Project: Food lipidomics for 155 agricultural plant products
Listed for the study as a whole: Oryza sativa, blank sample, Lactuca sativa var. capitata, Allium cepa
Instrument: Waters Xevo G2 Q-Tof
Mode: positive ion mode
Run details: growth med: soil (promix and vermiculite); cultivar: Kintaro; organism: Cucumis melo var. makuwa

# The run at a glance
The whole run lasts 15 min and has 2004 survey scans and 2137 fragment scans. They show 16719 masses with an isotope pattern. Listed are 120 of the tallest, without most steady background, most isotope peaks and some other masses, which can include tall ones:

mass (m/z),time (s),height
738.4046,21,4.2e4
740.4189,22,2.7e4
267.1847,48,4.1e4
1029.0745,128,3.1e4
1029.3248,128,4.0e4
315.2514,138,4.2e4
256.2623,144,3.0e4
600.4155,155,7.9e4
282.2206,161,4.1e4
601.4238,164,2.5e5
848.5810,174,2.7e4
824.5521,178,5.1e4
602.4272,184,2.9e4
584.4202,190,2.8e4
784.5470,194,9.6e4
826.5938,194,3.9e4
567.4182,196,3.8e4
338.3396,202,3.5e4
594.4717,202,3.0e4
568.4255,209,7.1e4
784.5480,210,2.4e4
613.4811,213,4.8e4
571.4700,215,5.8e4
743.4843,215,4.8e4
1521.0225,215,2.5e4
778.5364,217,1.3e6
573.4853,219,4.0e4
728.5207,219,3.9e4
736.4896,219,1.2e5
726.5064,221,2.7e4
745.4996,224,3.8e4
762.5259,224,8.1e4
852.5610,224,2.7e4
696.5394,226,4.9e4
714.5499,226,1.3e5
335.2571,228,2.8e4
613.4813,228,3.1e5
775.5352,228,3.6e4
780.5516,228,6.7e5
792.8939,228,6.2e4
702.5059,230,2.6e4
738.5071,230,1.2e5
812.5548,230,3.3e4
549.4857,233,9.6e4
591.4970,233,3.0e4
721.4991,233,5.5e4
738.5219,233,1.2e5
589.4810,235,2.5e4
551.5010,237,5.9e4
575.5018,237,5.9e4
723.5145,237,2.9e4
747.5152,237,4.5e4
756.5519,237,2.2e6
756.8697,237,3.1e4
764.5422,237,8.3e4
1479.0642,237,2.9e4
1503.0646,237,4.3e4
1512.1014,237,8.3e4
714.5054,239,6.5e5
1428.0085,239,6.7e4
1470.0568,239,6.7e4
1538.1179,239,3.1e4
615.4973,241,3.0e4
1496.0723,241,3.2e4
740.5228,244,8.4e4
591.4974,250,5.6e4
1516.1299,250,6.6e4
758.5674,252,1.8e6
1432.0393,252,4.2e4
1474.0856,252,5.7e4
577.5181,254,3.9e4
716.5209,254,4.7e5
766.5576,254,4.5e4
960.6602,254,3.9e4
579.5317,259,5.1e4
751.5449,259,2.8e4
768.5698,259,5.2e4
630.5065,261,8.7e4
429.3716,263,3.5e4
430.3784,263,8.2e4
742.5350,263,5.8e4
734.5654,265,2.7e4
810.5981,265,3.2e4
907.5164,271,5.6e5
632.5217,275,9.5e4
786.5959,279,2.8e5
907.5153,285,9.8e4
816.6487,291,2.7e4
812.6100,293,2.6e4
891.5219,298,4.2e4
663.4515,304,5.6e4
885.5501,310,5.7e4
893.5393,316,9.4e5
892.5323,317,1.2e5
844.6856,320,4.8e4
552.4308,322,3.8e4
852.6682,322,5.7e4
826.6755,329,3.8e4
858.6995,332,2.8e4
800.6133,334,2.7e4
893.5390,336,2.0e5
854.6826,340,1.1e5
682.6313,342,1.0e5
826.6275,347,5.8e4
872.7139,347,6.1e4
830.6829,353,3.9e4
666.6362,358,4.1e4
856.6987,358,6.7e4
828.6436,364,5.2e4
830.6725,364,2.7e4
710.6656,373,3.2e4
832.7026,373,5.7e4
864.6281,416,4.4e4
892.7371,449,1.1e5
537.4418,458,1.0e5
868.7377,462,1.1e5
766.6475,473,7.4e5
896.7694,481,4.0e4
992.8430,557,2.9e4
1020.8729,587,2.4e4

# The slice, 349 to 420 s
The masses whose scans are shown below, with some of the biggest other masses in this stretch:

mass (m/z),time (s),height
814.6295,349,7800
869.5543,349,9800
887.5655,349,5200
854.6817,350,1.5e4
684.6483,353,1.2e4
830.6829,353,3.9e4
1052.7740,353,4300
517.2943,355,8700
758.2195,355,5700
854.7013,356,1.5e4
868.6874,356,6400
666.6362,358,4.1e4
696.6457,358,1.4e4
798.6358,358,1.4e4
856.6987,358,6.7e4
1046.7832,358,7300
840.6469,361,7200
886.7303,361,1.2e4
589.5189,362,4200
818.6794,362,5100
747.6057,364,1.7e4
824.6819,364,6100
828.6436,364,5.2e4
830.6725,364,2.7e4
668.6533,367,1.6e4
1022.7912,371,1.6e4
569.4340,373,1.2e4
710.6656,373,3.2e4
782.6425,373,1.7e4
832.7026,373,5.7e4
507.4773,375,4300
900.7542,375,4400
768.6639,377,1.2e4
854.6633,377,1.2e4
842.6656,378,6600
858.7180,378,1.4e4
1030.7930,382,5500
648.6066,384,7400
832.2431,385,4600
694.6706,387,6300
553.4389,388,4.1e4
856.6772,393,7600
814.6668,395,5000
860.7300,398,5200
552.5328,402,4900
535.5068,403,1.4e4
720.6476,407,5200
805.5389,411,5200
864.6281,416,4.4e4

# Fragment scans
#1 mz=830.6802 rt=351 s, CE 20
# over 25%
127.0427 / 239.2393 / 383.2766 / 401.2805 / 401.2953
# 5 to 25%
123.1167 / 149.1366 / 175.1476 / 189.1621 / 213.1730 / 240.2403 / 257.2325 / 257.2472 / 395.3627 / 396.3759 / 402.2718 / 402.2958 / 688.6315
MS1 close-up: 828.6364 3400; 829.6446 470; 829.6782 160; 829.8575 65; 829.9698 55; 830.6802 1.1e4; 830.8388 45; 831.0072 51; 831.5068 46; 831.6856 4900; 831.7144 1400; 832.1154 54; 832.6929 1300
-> Ion formula C51H92NO7+; adduct and structure open.
Annotated peaks:
123.1167: C9H15+
175.1476: C13H19+
189.1621: C14H21+
239.2393: C16H31O+
257.2472: C16H33O2+
401.2805: C29H37O+

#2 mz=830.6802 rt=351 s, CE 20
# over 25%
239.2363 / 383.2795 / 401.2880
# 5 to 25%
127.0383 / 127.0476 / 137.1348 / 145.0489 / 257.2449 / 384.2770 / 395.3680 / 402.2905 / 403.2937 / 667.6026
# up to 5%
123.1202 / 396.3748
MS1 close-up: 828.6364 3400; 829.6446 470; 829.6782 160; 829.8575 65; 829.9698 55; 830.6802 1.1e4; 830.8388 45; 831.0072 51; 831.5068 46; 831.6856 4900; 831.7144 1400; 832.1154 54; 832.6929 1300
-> C51H92NO7+; most likely C51H88O7 as [M+NH4]+. No structure assigned.
Annotated peaks:
127.0383: C6H7O3+
145.0489: C6H9O4+
239.2363: C16H31O+
257.2449: C16H33O2+
383.2795: C22H39O5+
384.2770: C21H38NO5+
395.3680: C29H47+
667.6026: C45H79O3+ (loss of C6H13NO4)

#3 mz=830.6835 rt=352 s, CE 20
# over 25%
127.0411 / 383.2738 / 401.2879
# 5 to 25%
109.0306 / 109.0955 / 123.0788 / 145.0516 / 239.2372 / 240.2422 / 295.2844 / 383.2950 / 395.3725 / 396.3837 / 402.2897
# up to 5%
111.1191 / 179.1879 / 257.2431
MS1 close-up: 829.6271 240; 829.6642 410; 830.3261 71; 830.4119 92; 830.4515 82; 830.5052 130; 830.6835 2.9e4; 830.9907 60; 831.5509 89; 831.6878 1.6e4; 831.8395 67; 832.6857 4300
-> Ion formula C51H92NO7+; adduct and structure open.
Annotated peaks:
123.0788: C8H11O+
239.2372: C16H31O+
383.2738: C29H35+
383.2950: C26H39O2+
396.3837: C25H50NO2+

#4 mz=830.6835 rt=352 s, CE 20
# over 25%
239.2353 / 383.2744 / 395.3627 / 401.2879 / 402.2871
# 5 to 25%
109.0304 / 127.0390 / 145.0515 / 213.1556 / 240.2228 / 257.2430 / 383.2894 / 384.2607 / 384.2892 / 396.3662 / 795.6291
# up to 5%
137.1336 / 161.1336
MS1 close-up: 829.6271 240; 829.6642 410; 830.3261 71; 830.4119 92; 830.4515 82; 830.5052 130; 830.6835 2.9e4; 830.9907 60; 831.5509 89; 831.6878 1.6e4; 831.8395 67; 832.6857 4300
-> Ion formula C51H92NO7+; adduct and structure open. Class: Steroids and steroid derivatives.
Annotated peaks:
127.0390: C6H7O3+
137.1336: C10H17+
161.1336: C12H17+
239.2353: C16H31O+
383.2744: C29H35+
384.2892: C25H38NO2+
402.2871: C21H40NO6+

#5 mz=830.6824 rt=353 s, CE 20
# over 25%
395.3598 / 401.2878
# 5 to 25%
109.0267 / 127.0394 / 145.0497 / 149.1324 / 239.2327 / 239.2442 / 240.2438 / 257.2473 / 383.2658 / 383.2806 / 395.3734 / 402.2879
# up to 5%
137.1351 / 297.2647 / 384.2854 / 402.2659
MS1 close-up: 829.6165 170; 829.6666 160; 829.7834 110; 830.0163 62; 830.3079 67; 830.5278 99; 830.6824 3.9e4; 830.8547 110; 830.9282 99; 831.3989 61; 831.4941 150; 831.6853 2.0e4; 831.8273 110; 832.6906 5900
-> C51H92NO7+; most likely C51H88O7 as [M+NH4]+. No structure assigned.
Annotated peaks:
109.0267: C6H5O2+
127.0394: C6H7O3+
145.0497: C6H9O4+
149.1324: C11H17+
257.2473: C16H33O2+
383.2806: C22H39O5+
402.2659: C24H36NO4+
402.2879: C21H40NO6+

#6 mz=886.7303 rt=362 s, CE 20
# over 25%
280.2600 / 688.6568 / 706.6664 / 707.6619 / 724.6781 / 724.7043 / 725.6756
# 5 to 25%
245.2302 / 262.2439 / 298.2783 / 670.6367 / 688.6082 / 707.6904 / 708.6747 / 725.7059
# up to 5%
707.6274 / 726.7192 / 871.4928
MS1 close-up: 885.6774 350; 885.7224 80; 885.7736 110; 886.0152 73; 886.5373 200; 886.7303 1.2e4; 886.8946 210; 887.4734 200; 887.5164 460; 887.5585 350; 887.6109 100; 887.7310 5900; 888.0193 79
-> Likely the lipid HexCer 45:1;O4 (C51H99NO10, [M+H]+).
Annotated peaks:
670.6367: C41H84NO5+
688.6082: C40H82NO7+ (loss of C11H18O3)
688.6568: C45H86NO3+ (loss of C6H14O7)
706.6664: C45H88NO4+ (loss of C6H12O6)
707.6274: C48H83O3+
707.6619: C45H87O5+ (loss of C6H13NO5)
707.6904: C46H91O4+ (loss of C5H9NO6)
724.6781: C45H90NO5+ (loss of C6H10O5)
724.7043: C49H90NO2+
725.6756: C49H89O3+
725.7059: C46H93O5+ (loss of C5H7NO5)
726.7192: C49H92NO2+

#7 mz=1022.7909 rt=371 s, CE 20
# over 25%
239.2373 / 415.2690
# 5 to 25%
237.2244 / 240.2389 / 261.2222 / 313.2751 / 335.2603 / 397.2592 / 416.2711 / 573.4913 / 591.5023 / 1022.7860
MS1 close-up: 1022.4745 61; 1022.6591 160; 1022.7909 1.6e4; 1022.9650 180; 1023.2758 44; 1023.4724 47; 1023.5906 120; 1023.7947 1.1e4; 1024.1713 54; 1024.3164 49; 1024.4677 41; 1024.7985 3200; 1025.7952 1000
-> [M+NH4]+ of C59H104O12; a weak lead is CCC=CCC=CCC=CCCCCCCCC(=O)OCC(COC1OC(C(=O)O)C(O)C(O)C1OC(=O)CCCCCCCCCCCCCCC)OC(=O)CCCCCCCCCCCCCCC or something close to it.
Annotated peaks:
239.2373: C16H31O+
261.2222: C18H29O+
313.2751: C19H37O3+
335.2603: C21H35O3+
397.2592: C22H37O6+
415.2690: C22H39O7+
573.4913: C37H65O4+
591.5023: C37H67O5+
1022.7860: C59H108NO12+ precursor

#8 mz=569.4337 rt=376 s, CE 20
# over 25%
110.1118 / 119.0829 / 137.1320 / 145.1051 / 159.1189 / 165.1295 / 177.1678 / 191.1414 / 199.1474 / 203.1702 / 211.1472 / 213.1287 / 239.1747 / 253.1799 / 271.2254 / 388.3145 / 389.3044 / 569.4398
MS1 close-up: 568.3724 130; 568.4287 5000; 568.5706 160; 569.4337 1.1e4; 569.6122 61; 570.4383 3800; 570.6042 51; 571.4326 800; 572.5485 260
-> Best ion formula, uncertain: C40H57O2+. This spectrum alone may not be enough to confirm it. Some main peaks are unassigned, so the spectrum may be mixed.

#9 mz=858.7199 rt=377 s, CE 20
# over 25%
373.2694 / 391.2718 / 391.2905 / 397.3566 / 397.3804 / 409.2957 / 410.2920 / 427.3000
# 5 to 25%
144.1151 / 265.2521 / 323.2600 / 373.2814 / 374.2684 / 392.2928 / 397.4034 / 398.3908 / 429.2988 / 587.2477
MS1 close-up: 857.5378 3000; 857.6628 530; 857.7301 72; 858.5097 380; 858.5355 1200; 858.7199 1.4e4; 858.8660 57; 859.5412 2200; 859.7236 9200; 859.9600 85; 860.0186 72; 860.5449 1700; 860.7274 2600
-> Best ion formula, uncertain: C53H96NO7+.
Annotated peaks:
265.2521: C18H33O+
323.2600: C20H35O3+
374.2684: C23H36NO3+
397.3804: C29H49+
397.4034: C26H53O2+
409.2957: C24H41O5+
410.2920: C23H40NO5+
427.3000: C31H39O+
429.2988: C27H41O4+

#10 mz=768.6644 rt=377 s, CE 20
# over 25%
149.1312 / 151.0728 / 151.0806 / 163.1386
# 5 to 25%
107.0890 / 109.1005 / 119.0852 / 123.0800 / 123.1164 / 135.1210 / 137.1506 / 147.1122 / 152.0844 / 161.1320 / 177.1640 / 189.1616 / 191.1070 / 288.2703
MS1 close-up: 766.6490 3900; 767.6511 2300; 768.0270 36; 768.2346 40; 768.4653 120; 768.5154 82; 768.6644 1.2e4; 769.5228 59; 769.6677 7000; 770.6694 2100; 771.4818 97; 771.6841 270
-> Ion formula C53H86NO2+; adduct and structure open. This scan alone may not settle the call. Some main peaks are unassigned, so the spectrum may be mixed.

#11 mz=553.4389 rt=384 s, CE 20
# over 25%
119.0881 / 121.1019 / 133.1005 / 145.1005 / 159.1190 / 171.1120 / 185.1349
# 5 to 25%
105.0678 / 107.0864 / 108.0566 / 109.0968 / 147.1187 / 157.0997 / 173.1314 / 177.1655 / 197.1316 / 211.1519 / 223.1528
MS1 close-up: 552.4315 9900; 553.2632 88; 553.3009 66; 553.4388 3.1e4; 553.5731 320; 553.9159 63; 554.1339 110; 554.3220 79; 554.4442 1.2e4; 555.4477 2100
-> Best ion formula, uncertain: C40H57O+. Some main peaks are unassigned, so the spectrum may be mixed.

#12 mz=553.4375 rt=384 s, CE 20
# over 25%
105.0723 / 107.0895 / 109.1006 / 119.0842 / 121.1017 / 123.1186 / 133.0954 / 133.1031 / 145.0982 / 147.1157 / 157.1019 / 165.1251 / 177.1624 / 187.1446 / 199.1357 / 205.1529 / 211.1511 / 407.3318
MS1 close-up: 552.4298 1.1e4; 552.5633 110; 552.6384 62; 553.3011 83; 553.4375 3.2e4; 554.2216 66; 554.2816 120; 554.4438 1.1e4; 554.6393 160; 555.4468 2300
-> Best ion formula, uncertain: C40H57O+. This scan alone may not settle the call. Some main peaks are unassigned, so the spectrum may be mixed.

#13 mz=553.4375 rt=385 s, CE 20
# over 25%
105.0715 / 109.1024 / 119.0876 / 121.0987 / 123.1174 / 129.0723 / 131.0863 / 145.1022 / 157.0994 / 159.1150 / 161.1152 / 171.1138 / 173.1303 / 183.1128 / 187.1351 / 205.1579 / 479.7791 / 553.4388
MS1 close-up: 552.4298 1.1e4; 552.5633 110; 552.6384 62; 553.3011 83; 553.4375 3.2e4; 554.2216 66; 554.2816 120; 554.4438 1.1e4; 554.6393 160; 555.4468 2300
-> Best ion formula, uncertain: C40H57O+. This scan alone may not settle the call. Some main peaks are unassigned, so the spectrum may be mixed.

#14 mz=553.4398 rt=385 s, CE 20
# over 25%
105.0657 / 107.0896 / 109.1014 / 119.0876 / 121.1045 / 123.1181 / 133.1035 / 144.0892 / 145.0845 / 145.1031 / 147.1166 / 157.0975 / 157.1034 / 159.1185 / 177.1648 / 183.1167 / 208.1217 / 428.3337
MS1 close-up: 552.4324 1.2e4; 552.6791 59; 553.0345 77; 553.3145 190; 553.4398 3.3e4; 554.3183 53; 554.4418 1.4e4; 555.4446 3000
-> Best ion formula, uncertain: C40H57O+. This scan alone may not settle the call. Some main peaks are unassigned, so the spectrum may be mixed.

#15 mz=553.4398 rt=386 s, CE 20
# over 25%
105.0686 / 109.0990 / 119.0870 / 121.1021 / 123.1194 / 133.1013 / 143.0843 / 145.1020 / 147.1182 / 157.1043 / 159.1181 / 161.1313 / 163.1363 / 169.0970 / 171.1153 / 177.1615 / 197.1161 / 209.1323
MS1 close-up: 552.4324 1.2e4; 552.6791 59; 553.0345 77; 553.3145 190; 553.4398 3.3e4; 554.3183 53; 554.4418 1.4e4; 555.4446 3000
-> Best ion formula, uncertain: C40H57O+. Some main peaks are unassigned, so the spectrum may be mixed.

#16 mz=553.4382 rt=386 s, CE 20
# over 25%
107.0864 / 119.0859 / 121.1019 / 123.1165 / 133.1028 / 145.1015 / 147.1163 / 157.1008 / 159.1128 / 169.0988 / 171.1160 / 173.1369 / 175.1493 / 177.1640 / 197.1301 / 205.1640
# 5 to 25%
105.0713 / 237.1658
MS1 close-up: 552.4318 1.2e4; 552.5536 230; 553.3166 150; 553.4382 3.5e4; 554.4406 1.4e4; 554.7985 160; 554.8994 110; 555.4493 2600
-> C40H57O+; most likely C40H56O as [M+H]+. No structure assigned. This scan alone may not settle the call.
Chance of each structure for C40H56O [M+H]+:
0.10 beta-Cryptoxanthin, CC(C=CC=C(C)C=CC1=C(C)CCCC1(C)C)=CC=CC=C(C)C=CC=C(C)C=CC1=C(C)CC(O)CC1(C)C
0.03 Rubixanthin, CC(C)=CCCC(C)=CC=CC(C)=CC=CC(C)=CC=CC=C(C)C=CC=C(C)C=CC1=C(C)CC(O)CC1(C)C
0.87 other
Annotated peaks:
105.0713: C8H9+
107.0864: C8H11+
119.0859: C9H11+
123.1165: C9H15+
133.1028: C10H13+
145.1015: C11H13+
147.1163: C11H15+
157.1008: C12H13+
171.1160: C13H15+
175.1493: C13H19+
177.1640: C13H21+
237.1658: C18H21+

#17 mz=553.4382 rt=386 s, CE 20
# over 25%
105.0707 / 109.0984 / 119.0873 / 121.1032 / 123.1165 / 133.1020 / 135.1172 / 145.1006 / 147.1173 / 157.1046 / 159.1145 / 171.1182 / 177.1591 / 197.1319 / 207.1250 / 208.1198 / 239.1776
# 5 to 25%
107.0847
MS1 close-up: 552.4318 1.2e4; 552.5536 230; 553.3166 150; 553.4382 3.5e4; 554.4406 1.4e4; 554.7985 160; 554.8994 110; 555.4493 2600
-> Best ion formula, uncertain: C40H57O+. This scan alone may not settle the call.

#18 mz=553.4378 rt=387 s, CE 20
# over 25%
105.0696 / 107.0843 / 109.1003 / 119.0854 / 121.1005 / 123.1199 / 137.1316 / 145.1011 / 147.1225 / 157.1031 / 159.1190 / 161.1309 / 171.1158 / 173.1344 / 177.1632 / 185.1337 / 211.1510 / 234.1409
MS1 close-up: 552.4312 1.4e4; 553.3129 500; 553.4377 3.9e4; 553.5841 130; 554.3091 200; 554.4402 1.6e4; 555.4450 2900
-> C40H57O+; most likely C40H56O as [M+H]+. No structure assigned.
Chance of each structure for C40H56O [M+H]+:
0.13 beta-Cryptoxanthin, CC(C=CC=C(C)C=CC1=C(C)CCCC1(C)C)=CC=CC=C(C)C=CC=C(C)C=CC1=C(C)CC(O)CC1(C)C
0.04 Rubixanthin, CC(C)=CCCC(C)=CC=CC(C)=CC=CC(C)=CC=CC=C(C)C=CC=C(C)C=CC1=C(C)CC(O)CC1(C)C
0.83 other
Annotated peaks:
105.0696: C8H9+
107.0843: C8H11+
109.1003: C8H13+
119.0854: C9H11+
137.1316: C10H17+
145.1011: C11H13+
161.1309: C12H17+
171.1158: C13H15+
173.1344: C13H17+
177.1632: C13H21+
185.1337: C14H17+

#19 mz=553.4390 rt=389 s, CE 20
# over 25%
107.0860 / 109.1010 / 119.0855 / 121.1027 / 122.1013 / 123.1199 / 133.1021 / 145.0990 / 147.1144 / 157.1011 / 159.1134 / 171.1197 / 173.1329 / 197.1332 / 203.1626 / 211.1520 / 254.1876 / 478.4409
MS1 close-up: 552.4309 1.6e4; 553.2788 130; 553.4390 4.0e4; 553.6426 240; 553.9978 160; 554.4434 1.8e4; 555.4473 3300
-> Best ion formula, uncertain: C40H57O+. Some main peaks are unassigned, so the spectrum may be mixed.

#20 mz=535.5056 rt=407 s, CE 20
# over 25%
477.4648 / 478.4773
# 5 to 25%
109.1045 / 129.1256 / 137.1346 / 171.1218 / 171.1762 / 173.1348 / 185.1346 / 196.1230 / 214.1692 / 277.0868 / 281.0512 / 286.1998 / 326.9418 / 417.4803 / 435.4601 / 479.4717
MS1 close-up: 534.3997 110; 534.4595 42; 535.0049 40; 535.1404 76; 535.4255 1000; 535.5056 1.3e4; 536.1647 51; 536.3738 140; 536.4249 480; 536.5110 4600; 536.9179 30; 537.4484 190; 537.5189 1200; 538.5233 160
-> Formula candidates: C35H67O3+, score 0.59. Top candidate: [M+H]+ of C35H66O3. Assuming C35H67O3+: fragment formulas: 477.4648 C32H61O2+, 435.4601 C30H59O+, 171.1762 C11H23O+, 129.1256 C8H17O+.

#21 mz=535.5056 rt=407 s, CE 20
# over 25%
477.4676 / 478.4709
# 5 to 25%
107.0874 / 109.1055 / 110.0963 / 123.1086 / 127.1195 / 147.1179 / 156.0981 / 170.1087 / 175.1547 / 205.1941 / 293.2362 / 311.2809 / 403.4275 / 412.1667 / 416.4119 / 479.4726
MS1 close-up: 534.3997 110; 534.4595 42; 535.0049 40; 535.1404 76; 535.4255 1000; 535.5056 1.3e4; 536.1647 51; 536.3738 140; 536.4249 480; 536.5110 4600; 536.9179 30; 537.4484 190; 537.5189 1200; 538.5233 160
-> Formula candidates: C35H67O3+, score 0.58. Top candidate: [M+H]+ of C35H66O3. Assuming C35H67O3+: peaks explained: 477.4676 C32H61O2+, 403.4275 C29H55+, 205.1941 C15H25+, 147.1179 C11H15+, 107.0874 C8H11+.

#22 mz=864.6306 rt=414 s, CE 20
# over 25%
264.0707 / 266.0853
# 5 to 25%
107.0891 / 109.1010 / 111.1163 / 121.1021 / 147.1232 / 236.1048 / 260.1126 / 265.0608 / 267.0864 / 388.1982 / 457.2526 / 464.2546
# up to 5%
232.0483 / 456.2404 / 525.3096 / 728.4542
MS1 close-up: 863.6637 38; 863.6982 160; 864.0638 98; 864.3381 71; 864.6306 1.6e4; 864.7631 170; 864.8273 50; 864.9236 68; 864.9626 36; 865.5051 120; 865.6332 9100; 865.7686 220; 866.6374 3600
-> By mass alone: 147.1232 C5H15N4O+, 111.1163 C8H15+.

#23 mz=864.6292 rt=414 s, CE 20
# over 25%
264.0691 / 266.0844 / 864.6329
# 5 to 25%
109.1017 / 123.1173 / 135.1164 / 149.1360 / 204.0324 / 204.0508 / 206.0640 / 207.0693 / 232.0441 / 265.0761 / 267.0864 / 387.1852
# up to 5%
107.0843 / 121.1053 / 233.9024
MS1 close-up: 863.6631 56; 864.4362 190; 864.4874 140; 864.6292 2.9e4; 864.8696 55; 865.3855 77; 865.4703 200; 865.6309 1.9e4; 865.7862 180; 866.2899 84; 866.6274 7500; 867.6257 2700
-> By mass alone: 123.1173 C9H15+, 109.1017 C8H13+.

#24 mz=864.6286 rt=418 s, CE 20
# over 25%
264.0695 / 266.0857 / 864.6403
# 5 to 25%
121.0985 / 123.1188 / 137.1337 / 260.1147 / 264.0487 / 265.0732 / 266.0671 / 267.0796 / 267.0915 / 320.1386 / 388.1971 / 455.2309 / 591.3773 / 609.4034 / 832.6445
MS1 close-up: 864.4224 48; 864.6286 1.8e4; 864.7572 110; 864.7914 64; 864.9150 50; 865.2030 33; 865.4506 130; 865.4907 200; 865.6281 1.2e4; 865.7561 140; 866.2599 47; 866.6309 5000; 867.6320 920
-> By mass alone: 137.1337 C10H17+.

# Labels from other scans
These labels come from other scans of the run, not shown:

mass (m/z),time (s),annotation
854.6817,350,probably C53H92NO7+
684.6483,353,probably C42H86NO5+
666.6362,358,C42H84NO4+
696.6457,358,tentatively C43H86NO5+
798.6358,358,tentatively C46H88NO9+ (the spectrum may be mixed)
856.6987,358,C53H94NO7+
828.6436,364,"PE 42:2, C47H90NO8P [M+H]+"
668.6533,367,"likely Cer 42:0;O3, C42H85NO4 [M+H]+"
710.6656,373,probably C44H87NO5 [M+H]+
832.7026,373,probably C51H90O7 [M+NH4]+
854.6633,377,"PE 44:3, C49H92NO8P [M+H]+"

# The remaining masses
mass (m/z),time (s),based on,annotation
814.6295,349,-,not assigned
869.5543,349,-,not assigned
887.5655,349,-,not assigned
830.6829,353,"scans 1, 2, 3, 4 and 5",probably C51H88O7 [M+NH4]+
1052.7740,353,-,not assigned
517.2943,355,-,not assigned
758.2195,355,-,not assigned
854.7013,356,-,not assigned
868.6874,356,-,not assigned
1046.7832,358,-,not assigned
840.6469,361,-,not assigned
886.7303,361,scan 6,"likely HexCer 45:1;O4, C51H99NO10 [M+H]+"
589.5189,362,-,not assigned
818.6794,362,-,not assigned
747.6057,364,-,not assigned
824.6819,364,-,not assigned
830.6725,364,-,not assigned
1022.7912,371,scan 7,"tentatively CCC=CCC=CCC=CCCCCCCCC(=O)OCC(COC1OC(C(=O)O)C(O)C(O)C1OC(=O)CCCCCCCCCCCCCCC)OC(=O)CCCCCCCCCCCCCCC or an isomer, C59H104O12 [M+NH4]+"
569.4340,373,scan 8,tentatively C40H57O2+ (the spectrum may be mixed)
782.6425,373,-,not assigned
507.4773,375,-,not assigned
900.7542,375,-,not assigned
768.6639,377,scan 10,probably C53H86NO2+ (the spectrum may be mixed)
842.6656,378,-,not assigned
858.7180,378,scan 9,tentatively C53H96NO7+
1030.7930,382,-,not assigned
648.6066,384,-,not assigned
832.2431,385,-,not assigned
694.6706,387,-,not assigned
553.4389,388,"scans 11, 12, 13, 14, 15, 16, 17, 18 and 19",probably C40H56O [M+H]+
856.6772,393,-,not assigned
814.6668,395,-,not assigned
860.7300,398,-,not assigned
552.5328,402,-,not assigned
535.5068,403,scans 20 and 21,not assigned
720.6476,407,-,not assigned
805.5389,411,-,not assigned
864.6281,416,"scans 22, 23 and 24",not assigned